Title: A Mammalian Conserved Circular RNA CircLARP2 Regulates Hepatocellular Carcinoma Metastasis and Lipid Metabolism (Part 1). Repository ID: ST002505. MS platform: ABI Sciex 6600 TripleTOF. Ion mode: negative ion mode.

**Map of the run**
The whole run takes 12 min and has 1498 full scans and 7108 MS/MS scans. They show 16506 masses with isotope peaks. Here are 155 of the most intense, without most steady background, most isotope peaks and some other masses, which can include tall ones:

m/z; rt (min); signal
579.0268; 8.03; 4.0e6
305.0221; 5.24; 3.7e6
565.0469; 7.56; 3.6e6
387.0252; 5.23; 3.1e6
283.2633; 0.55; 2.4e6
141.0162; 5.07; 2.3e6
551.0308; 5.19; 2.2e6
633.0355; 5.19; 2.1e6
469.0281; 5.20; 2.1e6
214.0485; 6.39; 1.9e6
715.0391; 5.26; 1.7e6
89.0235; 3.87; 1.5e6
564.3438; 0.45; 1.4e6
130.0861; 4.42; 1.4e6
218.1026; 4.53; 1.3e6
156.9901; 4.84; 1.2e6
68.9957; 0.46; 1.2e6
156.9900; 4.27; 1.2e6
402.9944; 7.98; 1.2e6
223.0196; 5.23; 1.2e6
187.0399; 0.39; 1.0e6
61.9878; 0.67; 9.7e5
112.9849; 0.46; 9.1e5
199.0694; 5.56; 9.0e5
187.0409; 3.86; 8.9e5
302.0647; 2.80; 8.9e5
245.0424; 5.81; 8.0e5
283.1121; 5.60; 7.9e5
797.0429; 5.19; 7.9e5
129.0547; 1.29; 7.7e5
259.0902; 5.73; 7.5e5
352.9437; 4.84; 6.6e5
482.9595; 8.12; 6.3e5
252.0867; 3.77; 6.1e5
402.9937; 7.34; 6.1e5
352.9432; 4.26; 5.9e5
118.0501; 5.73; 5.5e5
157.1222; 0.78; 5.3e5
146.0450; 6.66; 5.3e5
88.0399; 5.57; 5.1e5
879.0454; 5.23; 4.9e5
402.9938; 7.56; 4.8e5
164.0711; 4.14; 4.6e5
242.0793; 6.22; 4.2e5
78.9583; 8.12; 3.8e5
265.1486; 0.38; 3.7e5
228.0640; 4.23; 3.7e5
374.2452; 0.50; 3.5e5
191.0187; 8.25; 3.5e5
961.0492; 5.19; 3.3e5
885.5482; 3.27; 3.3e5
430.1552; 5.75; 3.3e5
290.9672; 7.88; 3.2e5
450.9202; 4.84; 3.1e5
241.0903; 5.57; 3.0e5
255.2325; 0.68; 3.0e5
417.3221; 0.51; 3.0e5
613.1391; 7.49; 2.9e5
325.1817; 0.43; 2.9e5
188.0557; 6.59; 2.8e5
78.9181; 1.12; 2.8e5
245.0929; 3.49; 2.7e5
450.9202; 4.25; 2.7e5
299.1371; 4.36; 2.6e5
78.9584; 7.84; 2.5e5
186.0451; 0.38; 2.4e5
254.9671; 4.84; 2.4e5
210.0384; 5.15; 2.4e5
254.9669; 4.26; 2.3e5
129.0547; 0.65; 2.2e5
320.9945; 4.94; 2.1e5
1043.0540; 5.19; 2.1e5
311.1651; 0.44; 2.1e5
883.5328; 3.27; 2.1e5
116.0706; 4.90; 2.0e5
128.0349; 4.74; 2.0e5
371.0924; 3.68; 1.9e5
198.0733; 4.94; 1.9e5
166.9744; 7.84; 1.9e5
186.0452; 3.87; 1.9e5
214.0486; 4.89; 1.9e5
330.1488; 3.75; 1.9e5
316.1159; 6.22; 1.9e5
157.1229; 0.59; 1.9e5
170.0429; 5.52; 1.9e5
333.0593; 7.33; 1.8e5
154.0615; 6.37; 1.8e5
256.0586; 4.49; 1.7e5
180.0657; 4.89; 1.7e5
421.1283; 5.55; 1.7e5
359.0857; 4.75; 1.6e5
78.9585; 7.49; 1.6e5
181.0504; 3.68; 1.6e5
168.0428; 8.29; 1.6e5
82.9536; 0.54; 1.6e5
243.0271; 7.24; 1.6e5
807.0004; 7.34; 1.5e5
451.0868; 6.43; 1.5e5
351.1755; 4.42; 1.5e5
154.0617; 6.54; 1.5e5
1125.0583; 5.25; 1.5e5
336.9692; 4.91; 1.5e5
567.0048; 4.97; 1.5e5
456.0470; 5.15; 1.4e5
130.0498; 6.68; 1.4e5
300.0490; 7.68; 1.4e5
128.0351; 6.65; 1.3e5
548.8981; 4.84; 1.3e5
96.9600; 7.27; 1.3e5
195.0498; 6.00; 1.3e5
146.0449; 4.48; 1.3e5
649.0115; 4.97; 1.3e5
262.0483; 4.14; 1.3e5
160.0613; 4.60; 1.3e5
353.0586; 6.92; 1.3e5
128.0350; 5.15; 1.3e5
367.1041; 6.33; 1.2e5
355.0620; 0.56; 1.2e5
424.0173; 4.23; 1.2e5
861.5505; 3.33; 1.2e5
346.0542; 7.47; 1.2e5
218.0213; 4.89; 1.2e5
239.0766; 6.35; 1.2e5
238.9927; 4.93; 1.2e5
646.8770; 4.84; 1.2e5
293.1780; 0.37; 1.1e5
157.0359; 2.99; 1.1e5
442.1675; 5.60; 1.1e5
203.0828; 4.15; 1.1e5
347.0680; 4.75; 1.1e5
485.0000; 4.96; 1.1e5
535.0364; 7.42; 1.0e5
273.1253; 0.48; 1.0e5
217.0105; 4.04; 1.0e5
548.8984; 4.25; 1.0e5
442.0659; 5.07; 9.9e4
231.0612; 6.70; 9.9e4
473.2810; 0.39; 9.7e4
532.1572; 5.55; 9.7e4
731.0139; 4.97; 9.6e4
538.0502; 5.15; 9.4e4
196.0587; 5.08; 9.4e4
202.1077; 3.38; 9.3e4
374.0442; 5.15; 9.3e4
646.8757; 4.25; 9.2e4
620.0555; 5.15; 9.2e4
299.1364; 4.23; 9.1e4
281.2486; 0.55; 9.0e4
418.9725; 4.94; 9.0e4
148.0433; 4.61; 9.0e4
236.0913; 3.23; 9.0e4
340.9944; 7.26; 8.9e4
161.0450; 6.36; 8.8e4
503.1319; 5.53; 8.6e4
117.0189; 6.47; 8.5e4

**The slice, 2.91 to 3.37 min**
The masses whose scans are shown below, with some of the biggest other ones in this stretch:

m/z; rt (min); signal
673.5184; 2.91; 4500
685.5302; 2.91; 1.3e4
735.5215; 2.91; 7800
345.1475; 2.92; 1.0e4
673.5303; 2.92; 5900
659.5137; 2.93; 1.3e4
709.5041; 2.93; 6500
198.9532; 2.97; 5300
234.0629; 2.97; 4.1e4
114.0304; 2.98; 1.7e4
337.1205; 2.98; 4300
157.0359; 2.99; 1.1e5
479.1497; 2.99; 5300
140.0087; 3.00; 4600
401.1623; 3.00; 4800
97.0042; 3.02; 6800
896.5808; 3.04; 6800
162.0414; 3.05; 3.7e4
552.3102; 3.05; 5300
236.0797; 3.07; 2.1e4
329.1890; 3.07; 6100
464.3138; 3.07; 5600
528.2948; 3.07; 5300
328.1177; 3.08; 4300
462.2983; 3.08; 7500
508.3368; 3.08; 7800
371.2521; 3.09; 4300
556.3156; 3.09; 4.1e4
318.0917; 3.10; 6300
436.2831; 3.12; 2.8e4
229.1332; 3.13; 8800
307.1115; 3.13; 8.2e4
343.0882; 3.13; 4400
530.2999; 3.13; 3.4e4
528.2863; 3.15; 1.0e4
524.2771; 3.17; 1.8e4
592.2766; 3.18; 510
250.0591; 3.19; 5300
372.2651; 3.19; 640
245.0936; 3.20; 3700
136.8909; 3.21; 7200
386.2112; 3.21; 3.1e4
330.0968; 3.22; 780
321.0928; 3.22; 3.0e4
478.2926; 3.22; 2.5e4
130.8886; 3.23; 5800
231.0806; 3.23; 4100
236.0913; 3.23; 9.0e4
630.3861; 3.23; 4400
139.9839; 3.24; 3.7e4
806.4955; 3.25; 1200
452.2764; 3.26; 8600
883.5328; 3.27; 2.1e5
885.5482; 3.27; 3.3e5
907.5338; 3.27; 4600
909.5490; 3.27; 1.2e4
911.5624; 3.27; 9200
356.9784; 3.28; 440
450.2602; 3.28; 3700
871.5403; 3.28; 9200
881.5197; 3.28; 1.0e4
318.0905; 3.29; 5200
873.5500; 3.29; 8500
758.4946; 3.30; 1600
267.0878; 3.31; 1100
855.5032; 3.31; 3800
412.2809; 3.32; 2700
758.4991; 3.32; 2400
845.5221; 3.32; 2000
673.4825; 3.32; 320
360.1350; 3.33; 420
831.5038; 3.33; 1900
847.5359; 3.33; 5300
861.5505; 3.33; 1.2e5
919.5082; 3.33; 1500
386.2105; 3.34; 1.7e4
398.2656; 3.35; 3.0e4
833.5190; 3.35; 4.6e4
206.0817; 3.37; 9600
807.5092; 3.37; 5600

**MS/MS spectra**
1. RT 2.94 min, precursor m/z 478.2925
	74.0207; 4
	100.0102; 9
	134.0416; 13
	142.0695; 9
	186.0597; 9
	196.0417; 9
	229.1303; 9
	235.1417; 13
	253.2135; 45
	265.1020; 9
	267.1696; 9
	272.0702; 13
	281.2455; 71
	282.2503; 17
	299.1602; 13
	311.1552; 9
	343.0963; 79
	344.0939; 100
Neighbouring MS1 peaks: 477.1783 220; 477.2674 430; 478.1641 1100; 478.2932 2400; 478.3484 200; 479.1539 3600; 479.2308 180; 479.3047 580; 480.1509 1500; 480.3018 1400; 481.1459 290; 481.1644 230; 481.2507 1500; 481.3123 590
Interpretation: lysophosphatidylethanolamine; LPE 18:1; C23H46NO7P; [M-H]-.
Peaks:
- 299.1602 = C12H28O6P- (loss of C11H17NO)

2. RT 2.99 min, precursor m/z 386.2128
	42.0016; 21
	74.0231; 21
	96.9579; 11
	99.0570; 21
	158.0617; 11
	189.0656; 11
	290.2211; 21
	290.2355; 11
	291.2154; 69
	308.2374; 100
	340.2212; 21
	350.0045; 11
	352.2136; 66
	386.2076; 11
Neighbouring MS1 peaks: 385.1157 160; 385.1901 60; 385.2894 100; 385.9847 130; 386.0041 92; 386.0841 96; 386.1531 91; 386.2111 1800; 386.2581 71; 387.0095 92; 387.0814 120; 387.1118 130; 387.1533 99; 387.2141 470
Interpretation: Best ion formula, uncertain: C18H32N3O4S-. This scan alone may not settle the call.

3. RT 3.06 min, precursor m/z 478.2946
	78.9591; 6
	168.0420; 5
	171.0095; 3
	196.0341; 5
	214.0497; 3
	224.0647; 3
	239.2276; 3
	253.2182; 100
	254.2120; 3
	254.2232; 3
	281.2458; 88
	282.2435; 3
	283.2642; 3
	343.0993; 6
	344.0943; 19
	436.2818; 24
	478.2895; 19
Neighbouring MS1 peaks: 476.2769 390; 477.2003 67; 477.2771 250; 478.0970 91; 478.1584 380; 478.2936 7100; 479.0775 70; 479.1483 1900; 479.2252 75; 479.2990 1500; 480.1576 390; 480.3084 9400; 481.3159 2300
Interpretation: Level 3: LPE 18:1 | C23H46NO7P | [M-H]-.
Peaks:
- 478.2895 = C23H45NO7P- precursor
- 436.2818 = C21H43NO6P- (loss of C2H2O)
- 253.2182 = C16H29O2-
- 168.0420 = C4H11NO4P-
- 78.9591 = O3P-

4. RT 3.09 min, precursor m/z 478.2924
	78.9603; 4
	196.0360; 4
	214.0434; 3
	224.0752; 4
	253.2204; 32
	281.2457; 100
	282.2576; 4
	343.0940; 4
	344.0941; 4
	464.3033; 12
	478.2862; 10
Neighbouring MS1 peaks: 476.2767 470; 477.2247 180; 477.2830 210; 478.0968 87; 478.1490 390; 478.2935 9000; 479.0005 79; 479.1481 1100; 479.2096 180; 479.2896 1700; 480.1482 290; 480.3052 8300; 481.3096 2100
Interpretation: [M-H]- of LPE 18:1, C23H46NO7P (rule-based lipid annotation).

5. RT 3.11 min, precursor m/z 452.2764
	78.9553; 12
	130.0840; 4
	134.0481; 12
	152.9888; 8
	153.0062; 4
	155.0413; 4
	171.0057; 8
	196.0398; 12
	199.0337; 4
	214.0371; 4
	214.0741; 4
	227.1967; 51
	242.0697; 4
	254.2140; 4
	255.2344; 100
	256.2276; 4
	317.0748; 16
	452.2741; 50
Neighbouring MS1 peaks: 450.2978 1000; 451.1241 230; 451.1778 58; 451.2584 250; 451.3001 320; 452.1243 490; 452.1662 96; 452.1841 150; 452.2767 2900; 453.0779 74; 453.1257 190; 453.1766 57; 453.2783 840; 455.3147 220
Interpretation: LPE 16:0, C21H44NO7P, [M-H]-; lysophosphatidylethanolamine by its class-specific fragments.
Peaks:
- 452.2741 = C21H43NO7P- precursor
- 256.2276 = C15H30NO2- (loss of C6H13O5P)
- 255.2344 = C16H31O2- (loss of C5H12NO5P)
- 254.2140 = C15H28NO2- (loss of C6H15O5P)
- 171.0057 = C3H8O6P-

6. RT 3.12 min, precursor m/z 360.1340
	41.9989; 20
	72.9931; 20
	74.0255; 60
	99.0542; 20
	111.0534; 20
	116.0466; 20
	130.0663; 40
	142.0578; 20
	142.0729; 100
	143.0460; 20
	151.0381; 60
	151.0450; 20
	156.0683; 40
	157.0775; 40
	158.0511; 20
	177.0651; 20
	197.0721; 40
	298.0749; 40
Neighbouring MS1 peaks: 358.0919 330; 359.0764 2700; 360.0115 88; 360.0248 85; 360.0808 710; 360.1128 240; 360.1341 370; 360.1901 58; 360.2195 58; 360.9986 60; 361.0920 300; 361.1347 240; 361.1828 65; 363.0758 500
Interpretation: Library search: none. Formula: undetermined. Fragments with one fitting formula: 130.0663 C9H8N-, 74.0255 C2H4NO2-, 72.9931 C2HO3-. Possible markers: 74.0255 (glycinate). The spectrum may be mixed.

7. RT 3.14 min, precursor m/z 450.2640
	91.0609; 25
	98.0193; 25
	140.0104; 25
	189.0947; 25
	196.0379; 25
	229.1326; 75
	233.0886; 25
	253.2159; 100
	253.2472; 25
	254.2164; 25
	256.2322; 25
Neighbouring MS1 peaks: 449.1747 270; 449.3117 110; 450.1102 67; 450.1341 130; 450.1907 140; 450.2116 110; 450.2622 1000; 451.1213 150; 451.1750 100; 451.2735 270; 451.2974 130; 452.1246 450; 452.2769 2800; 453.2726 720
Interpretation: lysophosphatidylethanolamine; LPE 16:1; C21H42NO7P; [M-H]-.
Peaks:
- 253.2159 = C16H29O2- (loss of C5H12NO5P)
- 196.0379 = C5H11NO5P-
- 140.0104 = C2H7NO4P-

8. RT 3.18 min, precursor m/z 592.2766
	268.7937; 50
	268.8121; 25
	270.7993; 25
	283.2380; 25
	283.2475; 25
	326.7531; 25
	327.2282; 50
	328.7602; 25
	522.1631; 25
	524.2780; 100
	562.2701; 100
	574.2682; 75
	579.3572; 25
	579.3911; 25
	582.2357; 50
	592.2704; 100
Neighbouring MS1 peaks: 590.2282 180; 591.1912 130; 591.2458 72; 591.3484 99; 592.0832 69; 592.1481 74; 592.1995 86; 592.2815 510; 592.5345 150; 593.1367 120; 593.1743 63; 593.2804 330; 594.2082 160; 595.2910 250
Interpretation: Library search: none. Formula: undetermined. Losses from the precursor: H2O to 574.2682. The spectrum may be mixed.

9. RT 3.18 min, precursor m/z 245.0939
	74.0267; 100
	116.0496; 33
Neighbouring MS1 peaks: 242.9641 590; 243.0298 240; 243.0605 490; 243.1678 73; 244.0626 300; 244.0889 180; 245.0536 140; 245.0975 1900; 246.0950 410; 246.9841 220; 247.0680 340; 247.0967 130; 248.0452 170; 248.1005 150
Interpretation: The ion is C13H13N2O3-. This scan alone may not settle the call. Some main peaks are unassigned, so the spectrum may be mixed.

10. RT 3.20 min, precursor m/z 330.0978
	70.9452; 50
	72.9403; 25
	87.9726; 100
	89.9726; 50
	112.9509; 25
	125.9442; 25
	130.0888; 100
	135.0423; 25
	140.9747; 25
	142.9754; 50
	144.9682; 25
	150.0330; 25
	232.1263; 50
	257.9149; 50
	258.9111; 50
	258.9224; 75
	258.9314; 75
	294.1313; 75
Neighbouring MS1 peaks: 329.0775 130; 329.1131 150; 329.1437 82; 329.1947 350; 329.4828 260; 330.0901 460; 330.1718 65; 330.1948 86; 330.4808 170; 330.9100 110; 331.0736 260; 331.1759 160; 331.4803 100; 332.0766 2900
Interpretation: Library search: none. Formula: undetermined. Losses from the precursor: C6H12O6 to 150.0330. Fragments with one fitting formula: 130.0888 C6H12NO2-.

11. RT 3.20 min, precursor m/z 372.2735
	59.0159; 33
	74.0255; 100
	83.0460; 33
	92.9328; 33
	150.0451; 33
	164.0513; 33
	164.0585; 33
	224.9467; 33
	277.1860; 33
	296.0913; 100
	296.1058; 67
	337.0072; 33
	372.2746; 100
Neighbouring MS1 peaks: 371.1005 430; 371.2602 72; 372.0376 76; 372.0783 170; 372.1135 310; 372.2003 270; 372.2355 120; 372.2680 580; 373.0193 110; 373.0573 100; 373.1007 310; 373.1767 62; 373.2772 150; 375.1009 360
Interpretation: Best ion formula, uncertain: C20H38NO5-. This scan alone may not settle the call. Some main peaks are unassigned, so the spectrum may be mixed.

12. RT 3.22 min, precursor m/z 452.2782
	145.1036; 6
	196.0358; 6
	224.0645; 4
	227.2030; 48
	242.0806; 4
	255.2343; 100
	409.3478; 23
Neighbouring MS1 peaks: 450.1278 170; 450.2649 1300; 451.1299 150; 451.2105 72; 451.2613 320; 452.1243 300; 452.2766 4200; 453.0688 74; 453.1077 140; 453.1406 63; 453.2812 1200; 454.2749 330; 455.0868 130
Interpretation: Lipid: LPE 16:0 (C21H44NO7P, [M-H]-).
Peaks:
- 255.2343 = C16H31O2- (loss of C5H12NO5P)
- 227.2030 = C14H27O2-
- 145.1036 = C11H13-

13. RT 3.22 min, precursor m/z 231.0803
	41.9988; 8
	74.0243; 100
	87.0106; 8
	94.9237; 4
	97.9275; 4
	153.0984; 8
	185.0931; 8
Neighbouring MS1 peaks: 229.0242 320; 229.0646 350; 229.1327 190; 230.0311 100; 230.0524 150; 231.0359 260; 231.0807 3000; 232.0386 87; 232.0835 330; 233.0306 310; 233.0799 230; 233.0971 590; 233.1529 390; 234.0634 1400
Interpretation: Ion C9H15N2O3S-, likely [M-H]- of C9H16N2O3S; structure open. Estimated probability 0.92. Class: Carboxylic acids and derivatives.
Chance of each structure for C9H16N2O3S [M-H]-:
- 9% CCCC1NC(C(=O)NCC(=O)O)CS1 (in silico)
- 5% CC(C)C1NC(C(=O)NCC(=O)O)CS1 (in silico)
- 3% CC1NC(C(=O)NCC(=O)O)C(C)(C)S1 (in silico)
- 83% other
Peaks:
- 185.0931 = C8H13N2O3- (loss of CH2S)
- 74.0243 = C2H4NO2- (loss of C7H11NOS)
- 41.9988 = CNO- (loss of C8H15NO2S)

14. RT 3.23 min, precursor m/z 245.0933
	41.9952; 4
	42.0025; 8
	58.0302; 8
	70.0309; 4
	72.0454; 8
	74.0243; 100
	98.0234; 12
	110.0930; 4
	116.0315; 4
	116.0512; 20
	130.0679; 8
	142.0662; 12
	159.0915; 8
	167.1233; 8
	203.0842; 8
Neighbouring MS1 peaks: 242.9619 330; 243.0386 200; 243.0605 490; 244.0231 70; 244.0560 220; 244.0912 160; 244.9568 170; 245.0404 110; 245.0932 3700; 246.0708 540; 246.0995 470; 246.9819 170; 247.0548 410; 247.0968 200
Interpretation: N-Acetyltryptophan, C13H14N2O3, [M-H]-, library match (level 2). SMILES CC(O)=NC(Cc1c[nH]c2ccccc12)C(=O)O. Compound class: Organic acids and derivatives / Carboxylic acids and derivatives.
Peaks:
- 203.0842 = C11H11N2O2- (loss of C2H2O)
- 159.0915 = C10H11N2- (loss of C3H2O3)
- 142.0662 = C10H8N- (loss of C3H5NO3)
- 116.0512 = C8H6N- (loss of C5H7NO3)
- 98.0234 = C4H4NO2- (loss of C9H9NO)
- 74.0243 = C2H4NO2- glycinate
- 72.0454 = C3H6NO- (loss of C10H7NO2)
- 70.0309 = C3H4NO- (loss of C10H9NO2)
- 58.0302 = C2H4NO- (loss of C11H9NO2)

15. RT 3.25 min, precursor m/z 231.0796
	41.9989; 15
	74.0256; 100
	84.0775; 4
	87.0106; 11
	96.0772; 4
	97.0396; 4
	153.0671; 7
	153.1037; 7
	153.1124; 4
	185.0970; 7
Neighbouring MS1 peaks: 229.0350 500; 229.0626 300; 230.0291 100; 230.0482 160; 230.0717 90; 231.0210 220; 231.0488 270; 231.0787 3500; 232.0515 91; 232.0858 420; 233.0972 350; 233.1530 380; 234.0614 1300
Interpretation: Ion C9H15N2O3S-, likely [M-H]- of C9H16N2O3S; structure open. Estimated probability 0.92. Class: Carboxylic acids and derivatives.
Chance of each structure for C9H16N2O3S [M-H]-:
- 9% CCCC1NC(C(=O)NCC(=O)O)CS1 (in silico)
- 5% CC(C)C1NC(C(=O)NCC(=O)O)CS1 (in silico)
- 3% CC1NC(C(=O)NCC(=O)O)C(C)(C)S1 (in silico)
- 83% other
Peaks:
- 153.1037 = C8H13N2O- (loss of CH2O2S)
- 153.0671 = C7H9N2O2- (loss of C2H6OS)
- 74.0256 = C2H4NO2- (loss of C7H11NOS)
- 41.9989 = CNO- (loss of C8H15NO2S)

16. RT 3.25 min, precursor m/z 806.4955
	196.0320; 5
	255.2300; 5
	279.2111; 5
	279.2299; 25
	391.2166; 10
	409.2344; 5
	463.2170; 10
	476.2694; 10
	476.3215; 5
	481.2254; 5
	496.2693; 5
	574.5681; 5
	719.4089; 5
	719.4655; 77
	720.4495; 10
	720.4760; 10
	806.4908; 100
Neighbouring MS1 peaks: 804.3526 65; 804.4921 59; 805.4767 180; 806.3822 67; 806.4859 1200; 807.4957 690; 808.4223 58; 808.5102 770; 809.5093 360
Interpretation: Ion C44H73NO10P-, likely [M-H]- of C44H74NO10P; structure open. Estimated probability 1.00. Class: Glycerophospholipids.
Peaks:
- 806.4908 = C44H73NO10P- precursor
- 719.4655 = C41H68O8P- (loss of C3H5NO2)
- 409.2344 = C19H38O7P-

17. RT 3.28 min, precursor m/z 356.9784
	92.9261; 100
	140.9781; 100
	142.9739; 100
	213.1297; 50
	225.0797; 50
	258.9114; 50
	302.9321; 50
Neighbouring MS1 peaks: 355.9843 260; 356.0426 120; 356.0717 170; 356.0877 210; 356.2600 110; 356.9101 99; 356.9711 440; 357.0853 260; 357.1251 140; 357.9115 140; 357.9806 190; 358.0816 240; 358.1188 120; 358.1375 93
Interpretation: Reads as inorganic or metal-containing ion. Estimated probability 0.65.

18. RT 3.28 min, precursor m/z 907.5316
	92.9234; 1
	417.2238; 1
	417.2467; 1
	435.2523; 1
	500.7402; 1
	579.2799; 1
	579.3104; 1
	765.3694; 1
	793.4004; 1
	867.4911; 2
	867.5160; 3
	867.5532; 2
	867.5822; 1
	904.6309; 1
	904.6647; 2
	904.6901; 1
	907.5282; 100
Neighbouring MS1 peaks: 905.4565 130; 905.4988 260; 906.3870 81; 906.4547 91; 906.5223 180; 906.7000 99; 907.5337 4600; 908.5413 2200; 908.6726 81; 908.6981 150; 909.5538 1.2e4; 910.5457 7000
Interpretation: Best ion formula, uncertain: C49H80O13P-. This scan alone may not settle the call.

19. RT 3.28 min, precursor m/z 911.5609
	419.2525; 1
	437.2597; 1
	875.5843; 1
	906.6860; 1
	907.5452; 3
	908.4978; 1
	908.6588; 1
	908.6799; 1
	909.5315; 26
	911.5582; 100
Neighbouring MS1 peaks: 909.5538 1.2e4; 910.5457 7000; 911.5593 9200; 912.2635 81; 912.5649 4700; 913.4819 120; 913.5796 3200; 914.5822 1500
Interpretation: Best ion formula, uncertain: C49H82O13P-. What was isolated is the M+2 isotope of that ion.

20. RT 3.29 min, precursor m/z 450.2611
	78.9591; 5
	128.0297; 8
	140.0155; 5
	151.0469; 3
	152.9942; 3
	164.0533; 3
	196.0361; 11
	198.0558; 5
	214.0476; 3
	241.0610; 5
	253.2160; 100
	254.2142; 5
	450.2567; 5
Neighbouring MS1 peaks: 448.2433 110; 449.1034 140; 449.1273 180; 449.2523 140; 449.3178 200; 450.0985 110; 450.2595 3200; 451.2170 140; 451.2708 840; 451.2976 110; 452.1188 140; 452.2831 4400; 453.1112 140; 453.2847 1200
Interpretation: Fragments are those of a lysophosphatidylethanolamine. Mass fits LPE 16:1, C21H42NO7P, as [M-H]-.
Peaks:
- 254.2142 = C15H28NO2- (loss of C6H13O5P)
- 253.2160 = C16H29O2- (loss of C5H12NO5P)
- 198.0558 = C12H8NO2-
- 78.9591 = O3P-

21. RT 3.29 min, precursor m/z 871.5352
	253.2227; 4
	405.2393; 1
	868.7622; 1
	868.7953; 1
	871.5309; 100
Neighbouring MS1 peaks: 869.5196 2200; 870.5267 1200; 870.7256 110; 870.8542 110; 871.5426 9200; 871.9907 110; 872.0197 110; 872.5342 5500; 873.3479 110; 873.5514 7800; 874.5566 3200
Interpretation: Best ion formula, uncertain: C46H80O13P-. This scan alone may not settle the call.

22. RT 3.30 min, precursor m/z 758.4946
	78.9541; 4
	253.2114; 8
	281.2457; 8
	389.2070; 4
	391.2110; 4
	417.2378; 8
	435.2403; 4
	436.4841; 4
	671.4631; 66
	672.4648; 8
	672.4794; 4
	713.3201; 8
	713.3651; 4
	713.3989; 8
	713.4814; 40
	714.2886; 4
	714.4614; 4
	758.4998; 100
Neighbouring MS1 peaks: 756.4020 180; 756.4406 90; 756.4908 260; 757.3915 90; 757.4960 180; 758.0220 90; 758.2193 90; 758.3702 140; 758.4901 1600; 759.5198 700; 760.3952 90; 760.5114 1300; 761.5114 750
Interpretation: Ion C40H73NO10P-, likely [M-H]- of C40H74NO10P; structure open. Estimated probability 0.95. Class: Glycerophospholipids.
Peaks:
- 758.4998 = C40H73NO10P- precursor
- 713.4814 = C39H70O9P- (loss of CH3NO)
- 671.4631 = C37H68O8P- (loss of C3H5NO2)

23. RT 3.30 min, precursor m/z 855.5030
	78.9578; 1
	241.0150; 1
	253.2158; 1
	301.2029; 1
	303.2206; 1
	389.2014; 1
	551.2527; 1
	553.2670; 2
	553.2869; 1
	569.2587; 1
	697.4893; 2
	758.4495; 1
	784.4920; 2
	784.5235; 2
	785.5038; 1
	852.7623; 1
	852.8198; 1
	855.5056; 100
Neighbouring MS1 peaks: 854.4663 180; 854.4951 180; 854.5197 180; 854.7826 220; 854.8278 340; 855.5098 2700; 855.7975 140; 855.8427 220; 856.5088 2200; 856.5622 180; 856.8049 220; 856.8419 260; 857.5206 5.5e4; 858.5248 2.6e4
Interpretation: Best ion formula, uncertain: C45H76O13P-.

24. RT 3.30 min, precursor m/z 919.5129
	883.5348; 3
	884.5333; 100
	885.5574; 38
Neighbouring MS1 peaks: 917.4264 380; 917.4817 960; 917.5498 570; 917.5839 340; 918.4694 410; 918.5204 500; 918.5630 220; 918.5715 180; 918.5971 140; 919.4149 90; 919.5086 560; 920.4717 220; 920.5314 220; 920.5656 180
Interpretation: Best ion formula, uncertain: C47H81ClO13P-. This ion alone may not settle the call.

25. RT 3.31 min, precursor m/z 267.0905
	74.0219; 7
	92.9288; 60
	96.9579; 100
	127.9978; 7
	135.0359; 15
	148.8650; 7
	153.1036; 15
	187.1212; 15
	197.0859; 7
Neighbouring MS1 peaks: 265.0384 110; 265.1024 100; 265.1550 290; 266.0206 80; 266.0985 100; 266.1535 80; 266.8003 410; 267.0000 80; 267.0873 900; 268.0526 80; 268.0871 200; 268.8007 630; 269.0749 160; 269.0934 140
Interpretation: The ion is C10H19O6S-. This scan alone may not settle the call. Some main peaks are unassigned, so the spectrum may be mixed.

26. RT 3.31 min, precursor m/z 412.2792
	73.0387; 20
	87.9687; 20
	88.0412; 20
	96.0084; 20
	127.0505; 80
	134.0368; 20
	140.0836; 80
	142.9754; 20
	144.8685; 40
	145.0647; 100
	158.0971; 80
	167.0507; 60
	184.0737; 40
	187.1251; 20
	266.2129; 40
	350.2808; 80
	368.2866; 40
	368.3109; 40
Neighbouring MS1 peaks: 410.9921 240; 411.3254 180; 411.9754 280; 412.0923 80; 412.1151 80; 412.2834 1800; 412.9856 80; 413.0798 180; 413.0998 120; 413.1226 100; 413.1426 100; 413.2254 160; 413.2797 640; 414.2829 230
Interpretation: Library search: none. Formula: undetermined. Losses from the precursor: CO2 to 368.2866. Fragments with one fitting formula: 88.0412 C3H6NO2-.

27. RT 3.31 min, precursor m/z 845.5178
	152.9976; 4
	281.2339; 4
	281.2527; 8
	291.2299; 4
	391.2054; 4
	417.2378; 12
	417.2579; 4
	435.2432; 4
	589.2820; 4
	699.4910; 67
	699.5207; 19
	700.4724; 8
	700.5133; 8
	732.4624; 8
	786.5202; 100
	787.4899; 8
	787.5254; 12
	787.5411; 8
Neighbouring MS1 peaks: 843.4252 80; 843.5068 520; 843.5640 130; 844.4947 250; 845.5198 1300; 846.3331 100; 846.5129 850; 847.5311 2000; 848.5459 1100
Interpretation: Best ion formula, uncertain: C44H78O13P-. This scan alone may not settle the call.

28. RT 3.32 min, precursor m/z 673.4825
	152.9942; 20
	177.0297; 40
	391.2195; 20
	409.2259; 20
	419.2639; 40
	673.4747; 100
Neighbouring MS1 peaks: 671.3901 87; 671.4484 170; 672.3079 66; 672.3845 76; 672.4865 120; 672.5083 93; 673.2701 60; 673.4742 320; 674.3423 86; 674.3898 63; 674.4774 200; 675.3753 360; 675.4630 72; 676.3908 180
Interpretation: Best ion formula, uncertain: C37H70O8P-. This scan alone may not settle the call.

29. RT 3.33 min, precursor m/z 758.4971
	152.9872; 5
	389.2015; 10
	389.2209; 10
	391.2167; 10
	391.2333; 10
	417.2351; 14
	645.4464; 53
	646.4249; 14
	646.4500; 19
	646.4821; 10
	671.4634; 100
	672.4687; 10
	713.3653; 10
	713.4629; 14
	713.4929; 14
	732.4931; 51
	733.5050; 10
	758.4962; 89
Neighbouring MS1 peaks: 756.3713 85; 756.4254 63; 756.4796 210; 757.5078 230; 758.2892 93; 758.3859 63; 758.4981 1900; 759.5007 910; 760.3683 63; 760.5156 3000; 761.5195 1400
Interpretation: Likely the lipid PS 34:2 (C40H74NO10P, [M-H]-). Estimated probability 0.84.
Peaks:
- 758.4962 = C40H73NO10P- precursor
- 671.4634 = C37H68O8P- (loss of C3H5NO2)
- 646.4821 = C35H69NO7P- (loss of C5H4O3)
- 646.4249 = C37H61NO6P-
- 645.4464 = C35H66O8P- (loss of C5H7NO2)

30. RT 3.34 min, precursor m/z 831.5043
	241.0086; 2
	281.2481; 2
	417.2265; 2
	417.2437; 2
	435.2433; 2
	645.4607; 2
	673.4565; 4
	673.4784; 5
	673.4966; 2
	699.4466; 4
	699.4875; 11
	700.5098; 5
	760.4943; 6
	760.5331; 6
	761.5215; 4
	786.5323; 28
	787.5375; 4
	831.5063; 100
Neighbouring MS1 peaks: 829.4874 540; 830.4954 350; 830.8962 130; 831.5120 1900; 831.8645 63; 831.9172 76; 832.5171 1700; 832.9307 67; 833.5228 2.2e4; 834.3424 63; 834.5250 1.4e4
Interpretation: Best ion formula, uncertain: C43H76O13P-.

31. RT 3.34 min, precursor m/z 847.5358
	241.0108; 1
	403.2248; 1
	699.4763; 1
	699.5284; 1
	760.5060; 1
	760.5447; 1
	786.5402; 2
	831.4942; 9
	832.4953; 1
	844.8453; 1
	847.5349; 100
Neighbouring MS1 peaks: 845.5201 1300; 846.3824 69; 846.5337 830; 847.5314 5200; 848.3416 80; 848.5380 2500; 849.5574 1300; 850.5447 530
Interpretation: Best ion formula, uncertain: C44H80O13P-.

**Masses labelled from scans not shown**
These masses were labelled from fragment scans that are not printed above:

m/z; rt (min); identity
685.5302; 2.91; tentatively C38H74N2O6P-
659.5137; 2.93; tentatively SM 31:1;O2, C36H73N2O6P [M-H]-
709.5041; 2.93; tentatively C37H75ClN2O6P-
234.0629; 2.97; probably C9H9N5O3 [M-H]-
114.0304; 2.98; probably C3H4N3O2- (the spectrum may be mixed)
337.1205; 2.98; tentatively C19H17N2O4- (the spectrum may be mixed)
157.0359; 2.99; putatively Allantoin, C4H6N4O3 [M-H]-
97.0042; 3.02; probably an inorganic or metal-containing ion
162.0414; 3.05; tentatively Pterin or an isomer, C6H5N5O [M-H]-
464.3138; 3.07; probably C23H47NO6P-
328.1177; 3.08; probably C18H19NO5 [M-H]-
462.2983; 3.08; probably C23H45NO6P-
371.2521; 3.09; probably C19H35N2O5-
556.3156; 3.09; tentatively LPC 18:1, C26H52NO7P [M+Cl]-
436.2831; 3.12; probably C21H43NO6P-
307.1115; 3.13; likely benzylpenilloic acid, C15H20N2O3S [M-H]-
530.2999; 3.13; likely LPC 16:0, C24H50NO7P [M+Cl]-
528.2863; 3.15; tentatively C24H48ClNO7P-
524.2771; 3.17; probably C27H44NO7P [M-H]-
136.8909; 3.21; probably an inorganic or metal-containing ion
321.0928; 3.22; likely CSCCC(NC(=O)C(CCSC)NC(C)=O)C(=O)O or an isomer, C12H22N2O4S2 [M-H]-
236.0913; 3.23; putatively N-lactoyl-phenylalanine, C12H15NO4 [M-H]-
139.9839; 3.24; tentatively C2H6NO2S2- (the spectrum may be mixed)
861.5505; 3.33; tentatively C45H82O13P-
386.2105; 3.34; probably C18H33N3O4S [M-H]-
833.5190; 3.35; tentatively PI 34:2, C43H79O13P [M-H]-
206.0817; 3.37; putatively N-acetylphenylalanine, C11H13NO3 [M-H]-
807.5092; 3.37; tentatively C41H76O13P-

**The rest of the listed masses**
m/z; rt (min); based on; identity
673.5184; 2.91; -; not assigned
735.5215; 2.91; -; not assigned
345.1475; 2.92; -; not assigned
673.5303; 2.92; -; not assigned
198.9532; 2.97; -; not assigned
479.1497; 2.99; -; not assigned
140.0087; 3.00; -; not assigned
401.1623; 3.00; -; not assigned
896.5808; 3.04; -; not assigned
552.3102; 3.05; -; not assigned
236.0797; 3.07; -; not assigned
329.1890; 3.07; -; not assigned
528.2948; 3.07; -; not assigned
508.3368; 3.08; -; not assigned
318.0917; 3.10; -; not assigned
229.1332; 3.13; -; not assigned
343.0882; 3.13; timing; probably [M+Cl]- of the molecule that gives 307.1115 (likely benzylpenilloic acid)
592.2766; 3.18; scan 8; not assigned
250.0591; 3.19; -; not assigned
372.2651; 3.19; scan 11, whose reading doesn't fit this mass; not assigned
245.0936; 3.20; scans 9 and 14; putatively N-Acetyltryptophan, C13H14N2O3 [M-H]-
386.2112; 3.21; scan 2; tentatively C18H32N3O4S-
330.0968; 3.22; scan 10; not assigned
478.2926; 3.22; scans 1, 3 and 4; LPE 18:1, C23H46NO7P [M-H]-
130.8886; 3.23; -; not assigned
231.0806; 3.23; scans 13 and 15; probably C9H16N2O3S [M-H]-
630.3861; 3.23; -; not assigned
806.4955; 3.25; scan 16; probably C44H74NO10P [M-H]-
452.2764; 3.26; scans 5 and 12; LPE 16:0, C21H44NO7P [M-H]-
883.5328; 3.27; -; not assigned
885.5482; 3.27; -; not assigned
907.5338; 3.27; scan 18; tentatively C49H80O13P-
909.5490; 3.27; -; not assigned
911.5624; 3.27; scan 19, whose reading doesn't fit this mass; not assigned
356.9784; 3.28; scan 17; probably an inorganic or metal-containing ion
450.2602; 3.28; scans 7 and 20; LPE 16:1, C21H42NO7P [M-H]-
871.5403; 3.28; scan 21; tentatively C46H80O13P-
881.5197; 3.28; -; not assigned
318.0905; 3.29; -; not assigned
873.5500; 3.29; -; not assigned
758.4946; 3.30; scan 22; probably C40H74NO10P [M-H]-
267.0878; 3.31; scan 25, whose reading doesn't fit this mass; not assigned
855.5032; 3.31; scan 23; tentatively C45H76O13P-
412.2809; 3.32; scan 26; not assigned
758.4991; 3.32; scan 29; likely PS 34:2, C40H74NO10P [M-H]-
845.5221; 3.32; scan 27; tentatively C44H78O13P-
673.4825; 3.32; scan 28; tentatively C37H70O8P-
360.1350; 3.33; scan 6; not assigned
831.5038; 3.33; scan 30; tentatively C43H76O13P-
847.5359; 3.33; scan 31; tentatively C44H80O13P-
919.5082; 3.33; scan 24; tentatively C47H81ClO13P-
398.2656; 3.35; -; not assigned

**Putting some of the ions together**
- At 3.13 min, 2 masses probably come from one molecule, likely benzylpenilloic acid (C15H20N2O3S): 307.1115 [M-H]- and 343.0882 [M+Cl]-.